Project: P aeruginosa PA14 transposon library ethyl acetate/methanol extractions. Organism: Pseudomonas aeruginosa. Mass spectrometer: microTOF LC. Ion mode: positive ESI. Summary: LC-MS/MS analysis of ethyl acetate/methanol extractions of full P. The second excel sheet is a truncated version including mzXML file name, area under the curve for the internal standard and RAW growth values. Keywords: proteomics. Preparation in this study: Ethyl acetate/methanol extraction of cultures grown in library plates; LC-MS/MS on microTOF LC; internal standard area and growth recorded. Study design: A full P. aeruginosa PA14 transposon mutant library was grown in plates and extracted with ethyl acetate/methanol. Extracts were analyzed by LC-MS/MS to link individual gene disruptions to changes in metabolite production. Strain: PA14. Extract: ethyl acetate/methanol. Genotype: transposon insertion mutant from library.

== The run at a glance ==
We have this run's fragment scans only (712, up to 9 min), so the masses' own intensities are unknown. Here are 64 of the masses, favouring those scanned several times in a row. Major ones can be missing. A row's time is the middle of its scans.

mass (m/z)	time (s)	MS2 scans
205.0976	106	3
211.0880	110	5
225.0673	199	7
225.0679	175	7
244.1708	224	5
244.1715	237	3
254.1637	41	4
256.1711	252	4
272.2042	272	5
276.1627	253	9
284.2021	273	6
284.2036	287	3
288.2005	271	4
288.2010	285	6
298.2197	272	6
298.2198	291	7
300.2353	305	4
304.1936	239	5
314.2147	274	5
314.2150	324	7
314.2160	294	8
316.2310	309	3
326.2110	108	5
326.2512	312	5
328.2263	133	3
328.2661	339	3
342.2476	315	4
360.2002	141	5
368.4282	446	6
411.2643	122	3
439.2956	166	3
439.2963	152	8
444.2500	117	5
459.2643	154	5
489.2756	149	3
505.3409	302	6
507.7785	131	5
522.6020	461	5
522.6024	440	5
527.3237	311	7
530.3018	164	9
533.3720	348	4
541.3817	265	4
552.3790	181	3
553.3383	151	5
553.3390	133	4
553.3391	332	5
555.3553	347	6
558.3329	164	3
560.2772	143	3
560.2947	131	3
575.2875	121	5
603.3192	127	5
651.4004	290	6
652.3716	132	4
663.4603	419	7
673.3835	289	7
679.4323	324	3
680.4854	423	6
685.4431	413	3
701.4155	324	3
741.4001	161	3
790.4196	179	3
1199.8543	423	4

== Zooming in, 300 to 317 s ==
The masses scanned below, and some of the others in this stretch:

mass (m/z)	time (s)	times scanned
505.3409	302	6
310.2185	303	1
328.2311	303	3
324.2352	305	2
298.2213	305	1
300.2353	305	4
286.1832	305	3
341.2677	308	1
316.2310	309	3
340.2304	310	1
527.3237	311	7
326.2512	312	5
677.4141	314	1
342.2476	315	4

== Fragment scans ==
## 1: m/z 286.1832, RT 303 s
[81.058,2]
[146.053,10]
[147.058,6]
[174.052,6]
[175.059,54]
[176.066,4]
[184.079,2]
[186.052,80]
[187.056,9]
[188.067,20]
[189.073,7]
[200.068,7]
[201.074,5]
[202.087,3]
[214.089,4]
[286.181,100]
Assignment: Reads as calcium adduct ion (CaC15H29NNa+). Estimated probability 0.79.

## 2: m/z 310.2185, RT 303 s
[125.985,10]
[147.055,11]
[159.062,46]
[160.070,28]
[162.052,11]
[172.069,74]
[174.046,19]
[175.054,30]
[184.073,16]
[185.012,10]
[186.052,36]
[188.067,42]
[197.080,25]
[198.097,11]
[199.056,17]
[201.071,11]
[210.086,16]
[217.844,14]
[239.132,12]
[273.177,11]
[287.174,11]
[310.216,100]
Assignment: Tentative composition C21H28NO+. A better scan would help confirm this. Some main peaks are unassigned, so the spectrum may be mixed.

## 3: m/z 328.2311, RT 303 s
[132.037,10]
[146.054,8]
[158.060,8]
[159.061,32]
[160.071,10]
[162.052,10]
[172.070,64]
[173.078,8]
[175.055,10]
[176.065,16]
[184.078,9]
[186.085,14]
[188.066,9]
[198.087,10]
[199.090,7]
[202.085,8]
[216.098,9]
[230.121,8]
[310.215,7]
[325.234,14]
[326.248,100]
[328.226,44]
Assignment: Tentative composition C21H30NO2+. A better scan would help confirm this. Some main peaks are unassigned, so the spectrum may be mixed.

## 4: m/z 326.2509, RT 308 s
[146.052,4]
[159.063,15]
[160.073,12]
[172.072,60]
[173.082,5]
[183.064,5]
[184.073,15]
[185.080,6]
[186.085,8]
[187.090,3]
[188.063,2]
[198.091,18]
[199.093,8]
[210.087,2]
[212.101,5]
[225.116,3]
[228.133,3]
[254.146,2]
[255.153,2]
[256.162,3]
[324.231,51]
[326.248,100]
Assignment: Tentative composition C22H32NO+. A better scan would help confirm this.

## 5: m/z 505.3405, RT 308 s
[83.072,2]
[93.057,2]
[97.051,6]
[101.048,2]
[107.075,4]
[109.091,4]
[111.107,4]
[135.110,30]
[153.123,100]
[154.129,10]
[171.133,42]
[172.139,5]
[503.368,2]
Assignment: Tentative composition C26H49O9+. A better scan would help confirm this. Some main peaks are unassigned, so the spectrum may be mixed.

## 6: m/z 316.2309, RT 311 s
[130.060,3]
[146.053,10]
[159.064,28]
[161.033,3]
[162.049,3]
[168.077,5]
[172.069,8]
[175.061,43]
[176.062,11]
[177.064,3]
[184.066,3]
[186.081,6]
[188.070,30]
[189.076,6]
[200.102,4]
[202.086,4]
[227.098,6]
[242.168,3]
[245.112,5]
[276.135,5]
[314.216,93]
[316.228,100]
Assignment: Tentative composition C20H30NO2+. A better scan would help confirm this. Some main peaks are unassigned, so the spectrum may be mixed.

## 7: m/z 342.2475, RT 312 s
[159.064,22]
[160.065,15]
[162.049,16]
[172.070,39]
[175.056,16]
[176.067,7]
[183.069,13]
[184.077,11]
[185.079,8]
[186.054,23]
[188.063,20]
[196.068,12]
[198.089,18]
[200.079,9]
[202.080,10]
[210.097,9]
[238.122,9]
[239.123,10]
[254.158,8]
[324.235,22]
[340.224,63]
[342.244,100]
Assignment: Tentative composition C22H32NO2+. A better scan would help confirm this.

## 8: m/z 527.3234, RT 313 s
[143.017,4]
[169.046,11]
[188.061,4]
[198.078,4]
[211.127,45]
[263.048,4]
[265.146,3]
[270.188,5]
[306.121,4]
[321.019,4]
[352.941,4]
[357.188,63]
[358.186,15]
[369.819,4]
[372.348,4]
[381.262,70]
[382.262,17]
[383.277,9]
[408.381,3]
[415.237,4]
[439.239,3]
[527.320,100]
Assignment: [M+Na]+ of C26H48O9; probably Rha-C10-C10, CCCCCCCC(CC(=O)O)OC(=O)CC(CCCCCCC)OC1OC(C)C(O)C(O)C1O or a near isomer. Estimated probability 0.77. Class: Fatty Acyls.
Peaks: 169.046 = C6H10NaO4+ | 265.146 = C15H21O4+ | 381.262 = C20H38NaO5+ (loss of C6H10O4) | 415.237 = C21H35O8+ | 527.320 = C26H48NaO9+ (precursor)

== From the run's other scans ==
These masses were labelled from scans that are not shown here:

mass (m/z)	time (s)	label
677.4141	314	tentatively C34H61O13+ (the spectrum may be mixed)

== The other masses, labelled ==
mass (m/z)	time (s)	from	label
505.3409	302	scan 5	tentatively C26H49O9+ (the spectrum may be mixed)
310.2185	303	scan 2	tentatively C21H28NO+ (the spectrum may be mixed)
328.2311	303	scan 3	tentatively C21H30NO2+ (the spectrum may be mixed)
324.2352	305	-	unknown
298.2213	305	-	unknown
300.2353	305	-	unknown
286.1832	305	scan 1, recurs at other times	probably a calcium adduct ion (perhaps background, or a peak's tail)
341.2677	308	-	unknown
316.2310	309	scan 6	tentatively C20H30NO2+ (the spectrum may be mixed)
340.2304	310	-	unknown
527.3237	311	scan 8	likely Rha-C10-C10 or an isomer, C26H48O9 [M+Na]+
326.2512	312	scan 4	tentatively C22H32NO+
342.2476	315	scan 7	tentatively C22H32NO2+